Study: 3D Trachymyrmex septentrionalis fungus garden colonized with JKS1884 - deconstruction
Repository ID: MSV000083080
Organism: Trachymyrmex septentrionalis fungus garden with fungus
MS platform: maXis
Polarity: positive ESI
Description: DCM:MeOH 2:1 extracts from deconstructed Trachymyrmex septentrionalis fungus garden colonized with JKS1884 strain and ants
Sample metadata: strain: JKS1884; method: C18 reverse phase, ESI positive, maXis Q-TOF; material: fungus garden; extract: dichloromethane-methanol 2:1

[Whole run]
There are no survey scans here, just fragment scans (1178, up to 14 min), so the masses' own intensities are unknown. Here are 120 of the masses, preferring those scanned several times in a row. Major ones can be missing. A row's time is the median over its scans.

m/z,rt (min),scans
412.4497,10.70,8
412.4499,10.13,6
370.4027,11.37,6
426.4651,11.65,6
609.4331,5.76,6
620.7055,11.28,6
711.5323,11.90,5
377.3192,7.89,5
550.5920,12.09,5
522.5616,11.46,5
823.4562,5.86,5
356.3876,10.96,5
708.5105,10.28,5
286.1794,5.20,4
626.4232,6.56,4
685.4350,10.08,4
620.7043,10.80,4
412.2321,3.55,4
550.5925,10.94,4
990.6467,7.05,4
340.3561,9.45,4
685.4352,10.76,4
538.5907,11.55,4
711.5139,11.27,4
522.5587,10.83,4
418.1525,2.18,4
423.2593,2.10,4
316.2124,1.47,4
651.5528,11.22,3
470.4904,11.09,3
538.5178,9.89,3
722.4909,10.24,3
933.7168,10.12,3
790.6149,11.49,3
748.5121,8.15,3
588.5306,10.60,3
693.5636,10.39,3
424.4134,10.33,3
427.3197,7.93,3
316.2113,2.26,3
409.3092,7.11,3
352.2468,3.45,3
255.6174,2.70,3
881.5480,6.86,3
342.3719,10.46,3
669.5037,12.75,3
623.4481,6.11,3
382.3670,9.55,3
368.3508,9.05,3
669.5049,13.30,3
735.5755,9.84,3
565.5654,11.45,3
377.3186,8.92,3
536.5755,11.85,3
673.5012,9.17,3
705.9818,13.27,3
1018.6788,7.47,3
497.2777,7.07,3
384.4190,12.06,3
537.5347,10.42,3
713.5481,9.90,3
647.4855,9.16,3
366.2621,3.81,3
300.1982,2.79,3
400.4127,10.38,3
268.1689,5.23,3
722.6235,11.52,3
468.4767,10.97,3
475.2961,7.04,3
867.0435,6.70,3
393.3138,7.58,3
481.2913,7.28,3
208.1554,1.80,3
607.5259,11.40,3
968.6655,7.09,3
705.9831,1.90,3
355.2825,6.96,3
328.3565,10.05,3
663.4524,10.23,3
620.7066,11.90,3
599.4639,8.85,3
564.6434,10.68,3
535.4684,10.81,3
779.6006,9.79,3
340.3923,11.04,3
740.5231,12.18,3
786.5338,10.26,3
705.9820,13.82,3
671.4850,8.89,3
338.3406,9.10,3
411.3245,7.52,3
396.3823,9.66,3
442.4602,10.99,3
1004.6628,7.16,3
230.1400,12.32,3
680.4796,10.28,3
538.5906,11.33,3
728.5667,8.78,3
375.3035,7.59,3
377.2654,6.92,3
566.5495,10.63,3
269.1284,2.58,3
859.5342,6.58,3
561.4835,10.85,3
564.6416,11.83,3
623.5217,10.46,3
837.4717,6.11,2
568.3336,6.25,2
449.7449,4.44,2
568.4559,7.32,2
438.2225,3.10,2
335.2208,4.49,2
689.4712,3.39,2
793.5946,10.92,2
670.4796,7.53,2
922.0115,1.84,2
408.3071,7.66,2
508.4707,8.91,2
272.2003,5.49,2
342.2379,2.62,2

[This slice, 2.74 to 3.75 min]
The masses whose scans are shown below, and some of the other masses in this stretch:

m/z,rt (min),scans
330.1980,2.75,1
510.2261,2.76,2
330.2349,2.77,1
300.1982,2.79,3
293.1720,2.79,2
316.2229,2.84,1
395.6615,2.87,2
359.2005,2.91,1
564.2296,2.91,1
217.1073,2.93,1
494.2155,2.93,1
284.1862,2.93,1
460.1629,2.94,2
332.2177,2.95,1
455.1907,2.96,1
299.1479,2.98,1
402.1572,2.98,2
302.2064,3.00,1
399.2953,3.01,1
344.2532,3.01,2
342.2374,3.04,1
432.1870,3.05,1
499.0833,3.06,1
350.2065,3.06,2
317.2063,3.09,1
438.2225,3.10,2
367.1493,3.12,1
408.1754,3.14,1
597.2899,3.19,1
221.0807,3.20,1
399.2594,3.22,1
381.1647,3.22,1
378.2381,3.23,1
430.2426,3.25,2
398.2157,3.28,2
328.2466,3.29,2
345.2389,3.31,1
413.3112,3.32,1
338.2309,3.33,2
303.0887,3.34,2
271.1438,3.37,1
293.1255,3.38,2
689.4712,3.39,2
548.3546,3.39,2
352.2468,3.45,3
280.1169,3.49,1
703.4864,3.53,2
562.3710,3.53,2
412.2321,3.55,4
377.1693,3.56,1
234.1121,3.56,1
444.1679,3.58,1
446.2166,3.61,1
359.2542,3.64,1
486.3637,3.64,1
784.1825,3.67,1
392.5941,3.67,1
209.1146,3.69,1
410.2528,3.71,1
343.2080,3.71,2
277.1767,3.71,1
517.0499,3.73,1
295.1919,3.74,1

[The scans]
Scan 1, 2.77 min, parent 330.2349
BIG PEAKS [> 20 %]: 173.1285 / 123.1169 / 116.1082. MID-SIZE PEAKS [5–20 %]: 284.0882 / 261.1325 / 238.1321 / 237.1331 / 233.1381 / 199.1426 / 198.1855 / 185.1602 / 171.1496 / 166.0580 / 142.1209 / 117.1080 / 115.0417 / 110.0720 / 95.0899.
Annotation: Fragments with one fitting formula: 123.1169 C9H15+. Formula: undetermined. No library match.

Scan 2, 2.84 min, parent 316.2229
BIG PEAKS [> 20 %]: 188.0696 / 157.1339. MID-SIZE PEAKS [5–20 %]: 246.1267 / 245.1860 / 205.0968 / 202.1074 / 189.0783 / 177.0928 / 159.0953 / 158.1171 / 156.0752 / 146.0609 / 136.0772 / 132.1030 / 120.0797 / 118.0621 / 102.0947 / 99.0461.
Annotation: Fragments with one fitting formula: 157.1339 C8H17N2O+. Formula: undetermined. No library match.

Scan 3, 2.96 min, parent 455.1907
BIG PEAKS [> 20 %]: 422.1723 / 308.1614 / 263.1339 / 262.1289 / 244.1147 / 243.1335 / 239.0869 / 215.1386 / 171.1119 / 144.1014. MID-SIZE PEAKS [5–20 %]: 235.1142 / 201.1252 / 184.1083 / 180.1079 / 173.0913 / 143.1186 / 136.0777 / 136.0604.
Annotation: Fragments with one fitting formula: 173.0913 C7H13N2O3+, 143.1186 C7H15N2O+. Formula: undetermined. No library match.

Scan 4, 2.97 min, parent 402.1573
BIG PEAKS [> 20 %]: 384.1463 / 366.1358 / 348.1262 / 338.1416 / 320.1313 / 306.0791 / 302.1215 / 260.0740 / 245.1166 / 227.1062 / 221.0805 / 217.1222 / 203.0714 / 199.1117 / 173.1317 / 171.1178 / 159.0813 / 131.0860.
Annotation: Ion C18H28NO7S+, likely [M+H]+ of C18H27NO7S; structure open. (p = 0.93).
Annotated peaks: 384.1463 C18H26NO6S+ | 366.1358 C18H24NO5S+ | 348.1262 C18H22NO4S+ | 338.1416 C17H24NO4S+ | 320.1313 C17H22NO3S+ | 306.0791 C15H16NO4S+ | 302.1215 C17H20NO2S+ | 245.1166 C15H17O3+ | 227.1062 C15H15O2+ | 221.0805 C12H13O4+ | 217.1222 C14H17O2+ | 199.1117 C14H15O+ | 173.1317 C13H17+ | 171.1178 C13H15+ | 159.0813 C11H11O+ | 131.0860 C10H11+

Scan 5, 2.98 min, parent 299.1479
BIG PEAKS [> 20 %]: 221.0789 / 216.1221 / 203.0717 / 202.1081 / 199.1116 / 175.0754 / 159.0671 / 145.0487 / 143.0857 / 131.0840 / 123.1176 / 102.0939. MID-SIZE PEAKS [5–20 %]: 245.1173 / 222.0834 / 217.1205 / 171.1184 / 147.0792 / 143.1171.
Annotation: Composition C15H23O6+; not identified further. A better scan would help confirm this.

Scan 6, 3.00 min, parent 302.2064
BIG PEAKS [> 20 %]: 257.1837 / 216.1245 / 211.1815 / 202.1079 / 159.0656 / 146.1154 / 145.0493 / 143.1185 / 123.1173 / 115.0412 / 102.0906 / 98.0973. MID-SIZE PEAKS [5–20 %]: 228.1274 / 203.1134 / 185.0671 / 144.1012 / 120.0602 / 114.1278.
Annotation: Best ion formula, uncertain: C14H28N3O4+. This spectrum alone may not be enough to confirm it. (p = 0.53).
Annotated peaks: 216.1245 C13H16N2O+• | 211.1815 C12H23N2O+ | 202.1079 C9H16NO4+ | 159.0656 C7H11O4+ | 145.0493 C6H9O4+ | 144.1012 C7H14NO2+ | 143.1185 C7H15N2O+ | 123.1173 C9H15+ | 115.0412 C8H5N+• | 114.1278 C7H16N+ | 102.0906 C5H12NO+ | 98.0973 C6H12N+

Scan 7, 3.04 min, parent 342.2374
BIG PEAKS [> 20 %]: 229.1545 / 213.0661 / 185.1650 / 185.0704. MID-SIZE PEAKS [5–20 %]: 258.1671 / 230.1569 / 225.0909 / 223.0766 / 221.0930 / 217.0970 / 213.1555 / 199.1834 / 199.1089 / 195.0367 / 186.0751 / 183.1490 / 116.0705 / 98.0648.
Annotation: Ion C17H32N3O4+, likely [M+H]+ of C17H31N3O4; structure open. (p = 0.82).
Ranked candidates for C17H31N3O4 [M+H]+: diprotin A, CCC(C)C(N)C(=O)N1CCCC1C(=O)NC(C(=O)O)C(C)CC: 0.14 | Leu-Leu-Pro, CC(C)CC(N)C(=O)NC(CC(C)C)C(=O)N1CCCC1C(=O)O: 0.05 | Ile-Leu-Pro, CCC(C)C(N)C(=O)NC(CC(C)C)C(=O)N1CCCC1C(=O)O: 0.04 | not listed: 0.77
Annotated peaks: 229.1545 C11H21N2O3+ | 185.1650 C10H21N2O+ | 185.0704 C11H9N2O+ | 183.1490 C10H19N2O+ | 116.0705 C5H10NO2+

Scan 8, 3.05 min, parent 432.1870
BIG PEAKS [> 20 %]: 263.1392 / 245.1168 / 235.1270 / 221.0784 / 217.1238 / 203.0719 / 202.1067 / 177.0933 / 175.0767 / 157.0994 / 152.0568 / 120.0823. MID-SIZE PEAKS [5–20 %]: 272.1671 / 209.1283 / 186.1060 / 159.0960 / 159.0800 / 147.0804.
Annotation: Formula: undetermined. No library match.

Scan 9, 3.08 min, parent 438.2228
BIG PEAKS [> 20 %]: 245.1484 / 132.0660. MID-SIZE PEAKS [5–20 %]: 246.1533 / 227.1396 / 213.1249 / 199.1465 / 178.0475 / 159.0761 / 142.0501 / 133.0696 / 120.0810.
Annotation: Ion C21H32N3O7+, likely [M+H]+ of C21H31N3O7; structure open. (p = 0.91).
Annotated peaks: 245.1484 C11H21N2O4+ | 227.1396 C11H19N2O3+ | 159.0761 C6H11N2O3+ | 142.0501 C6H8NO3+ | 132.0660 C5H10NO3+ | 120.0810 C8H10N+

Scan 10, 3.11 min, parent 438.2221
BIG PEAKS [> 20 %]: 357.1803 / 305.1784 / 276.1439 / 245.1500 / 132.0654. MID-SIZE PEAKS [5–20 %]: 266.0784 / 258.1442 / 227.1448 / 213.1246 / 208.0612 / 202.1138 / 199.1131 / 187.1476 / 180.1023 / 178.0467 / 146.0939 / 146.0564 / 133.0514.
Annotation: Best ion formula, uncertain: C21H32N3O7+. (p = 0.59).
Annotated peaks: 357.1803 C20H25N2O4+ | 276.1439 C12H22NO6+ | 258.1442 C11H20N3O4+ | 245.1500 C11H21N2O4+ | 208.0612 C10H10NO4+ | 187.1476 C14H19+ | 180.1023 C10H14NO2+ | 178.0467 C4H8N3O5+ | 146.0564 C4H8N3O3+ | 133.0514 C8H7NO+• | 132.0654 C5H10NO3+

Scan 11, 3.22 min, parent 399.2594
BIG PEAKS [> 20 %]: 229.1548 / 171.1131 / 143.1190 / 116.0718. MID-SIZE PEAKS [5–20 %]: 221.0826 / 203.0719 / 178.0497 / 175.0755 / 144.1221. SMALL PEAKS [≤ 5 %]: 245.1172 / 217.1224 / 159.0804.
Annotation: Ion C19H35N4O5+, likely [M+H]+ of C19H34N4O5; structure open.

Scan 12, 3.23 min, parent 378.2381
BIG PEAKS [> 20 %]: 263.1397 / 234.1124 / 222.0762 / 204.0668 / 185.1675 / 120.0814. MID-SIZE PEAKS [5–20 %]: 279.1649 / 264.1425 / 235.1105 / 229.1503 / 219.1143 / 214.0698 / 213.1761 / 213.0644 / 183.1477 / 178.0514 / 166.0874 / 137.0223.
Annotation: Fragments with one fitting formula: 120.0814 C8H10N+. Formula: undetermined. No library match.

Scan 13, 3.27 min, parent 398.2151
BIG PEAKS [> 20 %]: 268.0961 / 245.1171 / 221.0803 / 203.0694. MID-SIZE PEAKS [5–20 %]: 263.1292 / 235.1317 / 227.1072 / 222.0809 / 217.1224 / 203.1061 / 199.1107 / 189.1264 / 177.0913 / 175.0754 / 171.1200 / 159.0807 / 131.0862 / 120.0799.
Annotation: Ion C20H32NO7+, likely [M+NH4]+ of C20H28O7; structure open. (p = 0.96). Likely class: Prenol lipids.
Annotated peaks: 263.1292 C15H19O4+ | 235.1317 C14H19O3+ | 221.0803 C12H13O4+ | 217.1224 C14H17O2+ | 203.1061 C13H15O2+ | 203.0694 C12H11O3+ | 199.1107 C14H15O+ | 189.1264 C13H17O+ | 177.0913 C11H13O2+ | 175.0754 C11H11O2+ | 159.0807 C11H11O+ | 131.0862 C10H11+

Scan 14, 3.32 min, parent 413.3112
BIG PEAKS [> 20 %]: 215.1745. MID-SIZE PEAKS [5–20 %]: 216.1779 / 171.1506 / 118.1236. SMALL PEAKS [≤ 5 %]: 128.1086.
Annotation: Ion C21H41N4O4+, likely [M+H]+ of C21H40N4O4; structure open. (p = 0.99).
Annotated peaks: 215.1745 C11H23N2O2+ | 118.1236 C6H16NO+

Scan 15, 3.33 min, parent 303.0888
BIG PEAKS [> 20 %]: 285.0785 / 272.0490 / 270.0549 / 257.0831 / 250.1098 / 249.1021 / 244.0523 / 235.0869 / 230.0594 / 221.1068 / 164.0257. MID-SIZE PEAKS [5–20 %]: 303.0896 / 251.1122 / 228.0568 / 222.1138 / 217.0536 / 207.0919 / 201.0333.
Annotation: C16H16ClN2O2+ fits the precursor's mass; [M+H]+ of C16H15ClN2O2. Structure not assigned.
Annotated peaks: 303.0896 C16H16ClN2O2+ precursor | 285.0785 C16H14ClN2O+ | 270.0549 C15H11ClN2O+• | 257.0831 C15H14ClN2+ | 250.1098 C16H14N2O+• | 249.1021 C16H13N2O+ | 244.0523 C14H11ClNO+ | 235.0869 C15H11N2O+ | 230.0594 C13H11ClN2+• | 228.0568 C14H11ClN+ | 221.1068 C15H13N2+ | 217.0536 C12H10ClN2+ | 207.0919 C14H11N2+ | 201.0333 C12H8ClN+• | 164.0257 C9H7ClN+

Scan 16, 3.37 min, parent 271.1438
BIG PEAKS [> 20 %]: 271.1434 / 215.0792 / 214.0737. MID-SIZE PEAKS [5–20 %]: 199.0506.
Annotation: [M+H]+ of Quinolactacin A (C16H18N2O2); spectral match. CCC(C)C1NC(=O)c2c1n(C)c1ccccc1c2=O. Belongs to Organoheterocyclic compounds > Quinolines and derivatives.
Annotated peaks: 271.1434 C16H19N2O2+ precursor | 214.0737 C12H10N2O2+• | 199.0506 C11H7N2O2+

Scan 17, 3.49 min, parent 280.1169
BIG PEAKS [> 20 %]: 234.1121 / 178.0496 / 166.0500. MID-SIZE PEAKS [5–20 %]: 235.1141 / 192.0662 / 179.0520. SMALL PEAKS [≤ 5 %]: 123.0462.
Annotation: Composition C14H18NO5+; not identified further. (p = 0.99).
Annotated peaks: 234.1121 C13H16NO3+ | 192.0662 C10H10NO3+ | 178.0496 C9H8NO3+ | 166.0500 C8H8NO3+

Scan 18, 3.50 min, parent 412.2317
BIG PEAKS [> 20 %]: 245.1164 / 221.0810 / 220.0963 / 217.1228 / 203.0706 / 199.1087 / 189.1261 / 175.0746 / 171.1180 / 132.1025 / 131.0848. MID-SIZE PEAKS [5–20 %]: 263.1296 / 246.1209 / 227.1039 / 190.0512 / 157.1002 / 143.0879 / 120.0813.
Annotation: Composition C21H34NO7+; not identified further. A better scan would help confirm this. (p = 0.92).
Annotated peaks: 263.1296 C18H17NO+• | 221.0810 C12H13O4+ | 220.0963 C12H14NO3+ | 217.1228 C14H17O2+ | 203.0706 C12H11O3+ | 175.0746 C11H11O2+ | 157.1002 C12H13+ | 131.0848 C10H11+

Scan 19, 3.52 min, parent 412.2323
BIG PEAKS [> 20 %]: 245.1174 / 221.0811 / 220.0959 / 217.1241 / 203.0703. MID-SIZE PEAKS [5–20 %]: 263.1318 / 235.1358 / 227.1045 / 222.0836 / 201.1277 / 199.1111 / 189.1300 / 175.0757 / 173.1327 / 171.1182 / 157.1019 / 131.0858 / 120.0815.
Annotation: Composition C21H34NO7+; not identified further. (p = 0.94).
Annotated peaks: 263.1318 C18H17NO+• | 221.0811 C12H13O4+ | 220.0959 C12H14NO3+ | 203.0703 C12H11O3+ | 201.1277 C14H17O+ | 199.1111 C14H15O+ | 175.0757 C11H11O2+ | 173.1327 C13H17+ | 157.1019 C12H13+ | 131.0858 C10H11+

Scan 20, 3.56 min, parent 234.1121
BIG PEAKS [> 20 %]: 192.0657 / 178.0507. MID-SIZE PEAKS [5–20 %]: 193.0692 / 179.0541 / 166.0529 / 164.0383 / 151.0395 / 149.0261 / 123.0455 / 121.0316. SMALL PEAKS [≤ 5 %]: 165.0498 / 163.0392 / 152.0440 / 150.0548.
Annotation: Ion C13H16NO3+, likely [M+H]+ of C13H15NO3; structure open. (p = 0.78).
Ranked candidates for C13H15NO3 [M+H]+: CC(C)=CCc1c(O)cc2c(c1O)CNC2=O (in silico): 0.11 | not listed: 0.89
Annotated peaks: 192.0657 C10H10NO3+ | 178.0507 C9H8NO3+ | 163.0392 C9H7O3+ | 151.0395 C8H7O3+ | 150.0548 C8H8NO2+

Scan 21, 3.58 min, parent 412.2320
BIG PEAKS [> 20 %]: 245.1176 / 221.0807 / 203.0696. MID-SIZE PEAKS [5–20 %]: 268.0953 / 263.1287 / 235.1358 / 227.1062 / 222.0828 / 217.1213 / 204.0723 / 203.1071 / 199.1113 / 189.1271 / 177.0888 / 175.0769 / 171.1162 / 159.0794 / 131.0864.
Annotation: Composition C21H34NO7+; not identified further. (p = 0.94).
Annotated peaks: 268.0953 C13H16O6+• | 263.1287 C15H19O4+ | 221.0807 C12H13O4+ | 217.1213 C14H17O2+ | 203.1071 C13H15O2+ | 203.0696 C12H11O3+ | 199.1113 C14H15O+ | 189.1271 C13H17O+ | 171.1162 C13H15+ | 131.0864 C10H11+

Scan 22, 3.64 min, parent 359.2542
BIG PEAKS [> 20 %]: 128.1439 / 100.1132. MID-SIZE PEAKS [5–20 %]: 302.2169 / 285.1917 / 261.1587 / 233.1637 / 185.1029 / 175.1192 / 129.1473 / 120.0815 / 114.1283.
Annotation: Fragments with one fitting formula: 128.1439 C8H18N+, 120.0815 C8H10N+, 114.1283 C7H16N+. Formula: undetermined. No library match.

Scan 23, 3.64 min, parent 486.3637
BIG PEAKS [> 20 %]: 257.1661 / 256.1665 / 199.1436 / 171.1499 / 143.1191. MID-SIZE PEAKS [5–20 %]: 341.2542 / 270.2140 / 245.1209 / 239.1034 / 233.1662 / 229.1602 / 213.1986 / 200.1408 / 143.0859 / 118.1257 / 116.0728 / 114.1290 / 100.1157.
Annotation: Fragments with one fitting formula: 171.1499 C9H19N2O+, 143.0859 C11H11+. Formula: undetermined. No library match.

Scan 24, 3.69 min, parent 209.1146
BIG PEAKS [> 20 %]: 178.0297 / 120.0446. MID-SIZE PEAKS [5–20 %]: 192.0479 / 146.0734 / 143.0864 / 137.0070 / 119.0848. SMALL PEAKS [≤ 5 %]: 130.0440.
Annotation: Fragments with one fitting formula: 119.0848 C9H11+. Formula: undetermined. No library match.

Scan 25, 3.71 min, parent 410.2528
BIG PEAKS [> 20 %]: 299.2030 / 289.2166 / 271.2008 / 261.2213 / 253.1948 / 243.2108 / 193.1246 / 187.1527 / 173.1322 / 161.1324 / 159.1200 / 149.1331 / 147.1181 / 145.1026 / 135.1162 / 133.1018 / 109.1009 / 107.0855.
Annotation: Best ion formula, uncertain: C22H36NO6+. (p = 0.77).
Annotated peaks: 289.2166 C19H29O2+ | 261.2213 C18H29O+ | 253.1948 C19H25+ | 243.2108 C18H27+ | 173.1322 C13H17+ | 161.1324 C12H17+ | 149.1331 C11H17+ | 135.1162 C10H15+ | 133.1018 C10H13+ | 109.1009 C8H13+ | 107.0855 C8H11+

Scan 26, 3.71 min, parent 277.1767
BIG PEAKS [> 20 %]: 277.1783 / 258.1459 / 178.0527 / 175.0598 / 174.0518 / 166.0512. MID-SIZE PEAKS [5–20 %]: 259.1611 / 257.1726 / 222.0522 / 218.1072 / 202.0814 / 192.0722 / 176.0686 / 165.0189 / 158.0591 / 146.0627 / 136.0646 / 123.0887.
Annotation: Formula: undetermined. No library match.

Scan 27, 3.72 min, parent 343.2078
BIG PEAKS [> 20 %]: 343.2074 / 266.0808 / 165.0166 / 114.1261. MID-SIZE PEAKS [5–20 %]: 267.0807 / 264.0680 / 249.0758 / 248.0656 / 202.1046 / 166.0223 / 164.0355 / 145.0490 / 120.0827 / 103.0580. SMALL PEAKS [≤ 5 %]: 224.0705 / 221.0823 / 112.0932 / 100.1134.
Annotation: Best ion formula, uncertain: C16H32NaO6+. A better scan would help confirm this. Some main peaks are unassigned, so the spectrum may be mixed.

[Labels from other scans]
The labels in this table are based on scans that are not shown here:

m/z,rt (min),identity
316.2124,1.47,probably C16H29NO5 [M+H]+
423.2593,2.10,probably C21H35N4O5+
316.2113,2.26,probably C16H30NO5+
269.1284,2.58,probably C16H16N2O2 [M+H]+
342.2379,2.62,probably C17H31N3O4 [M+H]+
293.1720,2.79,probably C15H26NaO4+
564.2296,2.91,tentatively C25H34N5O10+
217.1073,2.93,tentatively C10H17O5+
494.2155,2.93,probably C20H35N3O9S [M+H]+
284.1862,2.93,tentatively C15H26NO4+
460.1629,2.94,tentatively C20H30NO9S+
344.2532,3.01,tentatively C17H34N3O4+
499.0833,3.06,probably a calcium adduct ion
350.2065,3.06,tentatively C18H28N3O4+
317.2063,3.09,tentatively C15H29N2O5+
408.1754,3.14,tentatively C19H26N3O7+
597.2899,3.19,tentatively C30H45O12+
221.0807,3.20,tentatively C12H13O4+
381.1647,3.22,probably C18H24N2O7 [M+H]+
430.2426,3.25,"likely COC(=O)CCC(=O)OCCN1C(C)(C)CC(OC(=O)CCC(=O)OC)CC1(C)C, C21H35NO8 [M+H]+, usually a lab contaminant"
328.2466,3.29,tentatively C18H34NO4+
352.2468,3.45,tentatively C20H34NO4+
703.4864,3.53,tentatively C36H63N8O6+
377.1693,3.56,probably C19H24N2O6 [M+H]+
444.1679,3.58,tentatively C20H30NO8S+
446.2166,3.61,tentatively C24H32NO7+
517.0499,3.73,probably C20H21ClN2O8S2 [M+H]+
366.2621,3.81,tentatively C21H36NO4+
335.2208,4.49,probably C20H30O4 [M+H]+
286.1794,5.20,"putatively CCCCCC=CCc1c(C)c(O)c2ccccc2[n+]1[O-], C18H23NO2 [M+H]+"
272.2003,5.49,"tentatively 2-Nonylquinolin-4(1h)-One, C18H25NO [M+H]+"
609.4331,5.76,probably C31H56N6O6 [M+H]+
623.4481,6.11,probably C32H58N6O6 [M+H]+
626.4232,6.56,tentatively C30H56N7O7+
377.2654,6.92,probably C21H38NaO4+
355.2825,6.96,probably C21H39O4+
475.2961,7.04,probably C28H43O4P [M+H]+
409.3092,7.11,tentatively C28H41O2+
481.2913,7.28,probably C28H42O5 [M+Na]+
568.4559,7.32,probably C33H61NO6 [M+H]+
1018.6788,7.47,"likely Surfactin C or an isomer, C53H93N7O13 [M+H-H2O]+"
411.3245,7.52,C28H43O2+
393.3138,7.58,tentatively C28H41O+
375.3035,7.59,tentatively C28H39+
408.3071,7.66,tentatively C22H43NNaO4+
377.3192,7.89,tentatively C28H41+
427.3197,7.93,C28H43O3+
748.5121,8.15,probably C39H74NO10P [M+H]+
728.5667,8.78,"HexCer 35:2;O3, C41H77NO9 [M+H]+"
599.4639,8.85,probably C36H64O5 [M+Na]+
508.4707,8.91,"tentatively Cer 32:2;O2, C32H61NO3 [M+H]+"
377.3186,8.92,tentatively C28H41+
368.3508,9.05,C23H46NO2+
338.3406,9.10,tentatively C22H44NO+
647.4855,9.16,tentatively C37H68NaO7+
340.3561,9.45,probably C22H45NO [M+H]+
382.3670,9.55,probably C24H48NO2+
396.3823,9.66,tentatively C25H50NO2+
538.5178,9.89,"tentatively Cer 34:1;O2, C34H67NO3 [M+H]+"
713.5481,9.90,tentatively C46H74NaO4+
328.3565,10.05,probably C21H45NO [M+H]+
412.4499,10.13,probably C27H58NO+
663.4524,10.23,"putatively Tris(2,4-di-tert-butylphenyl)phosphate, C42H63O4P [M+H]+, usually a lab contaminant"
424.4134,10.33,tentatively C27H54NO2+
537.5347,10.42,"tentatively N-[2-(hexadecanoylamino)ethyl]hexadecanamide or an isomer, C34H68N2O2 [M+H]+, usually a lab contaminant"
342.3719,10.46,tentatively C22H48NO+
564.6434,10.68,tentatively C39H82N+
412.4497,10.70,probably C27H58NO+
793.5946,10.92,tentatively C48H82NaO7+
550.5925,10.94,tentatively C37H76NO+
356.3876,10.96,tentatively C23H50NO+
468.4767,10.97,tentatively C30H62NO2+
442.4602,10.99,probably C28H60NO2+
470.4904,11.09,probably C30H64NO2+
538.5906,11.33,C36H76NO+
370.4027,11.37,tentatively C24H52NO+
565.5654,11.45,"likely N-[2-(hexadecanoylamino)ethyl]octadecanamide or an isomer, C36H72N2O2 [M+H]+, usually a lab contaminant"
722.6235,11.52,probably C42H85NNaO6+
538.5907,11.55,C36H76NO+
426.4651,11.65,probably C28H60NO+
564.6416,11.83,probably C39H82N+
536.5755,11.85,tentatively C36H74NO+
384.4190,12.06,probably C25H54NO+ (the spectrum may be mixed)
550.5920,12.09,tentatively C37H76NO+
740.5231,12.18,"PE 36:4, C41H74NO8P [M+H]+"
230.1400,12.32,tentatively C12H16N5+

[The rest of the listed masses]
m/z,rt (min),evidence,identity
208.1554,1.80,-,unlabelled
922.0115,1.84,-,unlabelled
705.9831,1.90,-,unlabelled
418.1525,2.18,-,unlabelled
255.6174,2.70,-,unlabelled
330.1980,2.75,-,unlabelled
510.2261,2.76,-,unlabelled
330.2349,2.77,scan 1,unlabelled
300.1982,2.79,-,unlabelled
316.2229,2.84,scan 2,unlabelled
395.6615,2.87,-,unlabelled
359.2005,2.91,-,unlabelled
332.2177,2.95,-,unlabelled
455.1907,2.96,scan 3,unlabelled
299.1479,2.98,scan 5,probably C15H23O6+
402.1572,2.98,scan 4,probably C18H27NO7S [M+H]+
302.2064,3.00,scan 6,tentatively C14H28N3O4+
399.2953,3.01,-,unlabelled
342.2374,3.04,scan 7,probably C17H31N3O4 [M+H]+
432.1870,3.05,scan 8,unlabelled
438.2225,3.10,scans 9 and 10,probably C21H31N3O7 [M+H]+
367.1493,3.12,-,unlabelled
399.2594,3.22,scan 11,probably C19H34N4O5 [M+H]+
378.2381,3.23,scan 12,unlabelled
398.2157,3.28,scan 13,probably C20H28O7 [M+NH4]+
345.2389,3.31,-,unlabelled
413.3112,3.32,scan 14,probably C21H40N4O4 [M+H]+
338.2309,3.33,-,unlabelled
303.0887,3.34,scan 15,probably C16H15ClN2O2 [M+H]+
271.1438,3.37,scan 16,"putatively Quinolactacin A, C16H18N2O2 [M+H]+"
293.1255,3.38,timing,probably [M+Na]+ of the molecule that gives 271.1438 (putatively Quinolactacin A)
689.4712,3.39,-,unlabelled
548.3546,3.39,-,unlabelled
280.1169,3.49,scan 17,C14H18NO5+
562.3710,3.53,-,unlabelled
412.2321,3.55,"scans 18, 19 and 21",probably C21H34NO7+
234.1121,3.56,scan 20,probably C13H15NO3 [M+H]+
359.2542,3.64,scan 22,unlabelled
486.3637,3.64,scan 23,unlabelled
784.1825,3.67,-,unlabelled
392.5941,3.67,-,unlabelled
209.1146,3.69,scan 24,unlabelled
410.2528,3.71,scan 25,tentatively C22H36NO6+
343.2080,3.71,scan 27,tentatively C16H32NaO6+ (the spectrum may be mixed)
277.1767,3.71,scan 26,unlabelled
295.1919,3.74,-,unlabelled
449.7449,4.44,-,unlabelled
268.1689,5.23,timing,probably [M+H-H2O]+ of the molecule that gives 286.1794 (putatively CCCCCC=CCc1c(C)c(O)c2ccccc2[n+]1[O-])
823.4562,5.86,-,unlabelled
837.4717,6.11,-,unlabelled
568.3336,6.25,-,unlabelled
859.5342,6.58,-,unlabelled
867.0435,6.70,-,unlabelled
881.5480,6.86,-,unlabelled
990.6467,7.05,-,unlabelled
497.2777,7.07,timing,probably [M+Na]+ of the molecule that gives 475.2961 (C28H43O4P)
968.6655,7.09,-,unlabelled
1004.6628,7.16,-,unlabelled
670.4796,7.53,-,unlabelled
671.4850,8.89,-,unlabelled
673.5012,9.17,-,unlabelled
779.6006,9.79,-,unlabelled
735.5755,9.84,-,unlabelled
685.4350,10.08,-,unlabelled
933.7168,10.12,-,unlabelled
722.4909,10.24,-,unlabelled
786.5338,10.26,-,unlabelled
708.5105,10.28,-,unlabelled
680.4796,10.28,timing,"probably [M+NH4]+ of the molecule that gives 663.4524 (putatively Tris(2,4-di-tert-butylphenyl)phosphate), usually a lab contaminant"
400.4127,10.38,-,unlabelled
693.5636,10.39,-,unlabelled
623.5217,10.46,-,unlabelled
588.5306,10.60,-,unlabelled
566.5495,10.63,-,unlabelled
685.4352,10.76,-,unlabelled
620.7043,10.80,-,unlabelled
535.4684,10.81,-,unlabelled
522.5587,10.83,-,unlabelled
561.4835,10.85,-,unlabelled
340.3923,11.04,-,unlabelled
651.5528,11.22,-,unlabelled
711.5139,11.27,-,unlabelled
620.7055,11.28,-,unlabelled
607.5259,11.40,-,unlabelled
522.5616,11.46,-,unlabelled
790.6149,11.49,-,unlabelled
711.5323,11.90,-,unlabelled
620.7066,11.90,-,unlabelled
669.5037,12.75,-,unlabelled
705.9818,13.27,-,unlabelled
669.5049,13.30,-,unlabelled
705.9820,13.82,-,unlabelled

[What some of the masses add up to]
- At 3.37 min, 2 masses probably come from one molecule, putatively Quinolactacin A (C16H18N2O2): 271.1438 [M+H]+ and 293.1255 [M+Na]+.
- At 5.20 min, 2 masses probably come from one molecule, putatively CCCCCC=CCc1c(C)c(O)c2ccccc2[n+]1[O-] (C18H23NO2): 286.1794 [M+H]+ and 268.1689 [M+H-H2O]+.
- At 7.04 min, 2 masses probably come from one molecule, C28H43O4P: 475.2961 [M+H]+ and 497.2777 [M+Na]+.
- At 10.23 min, 2 masses probably come from one molecule, putatively Tris(2,4-di-tert-butylphenyl)phosphate (C42H63O4P), usually a lab contaminant: 663.4524 [M+H]+ and 680.4796 [M+NH4]+.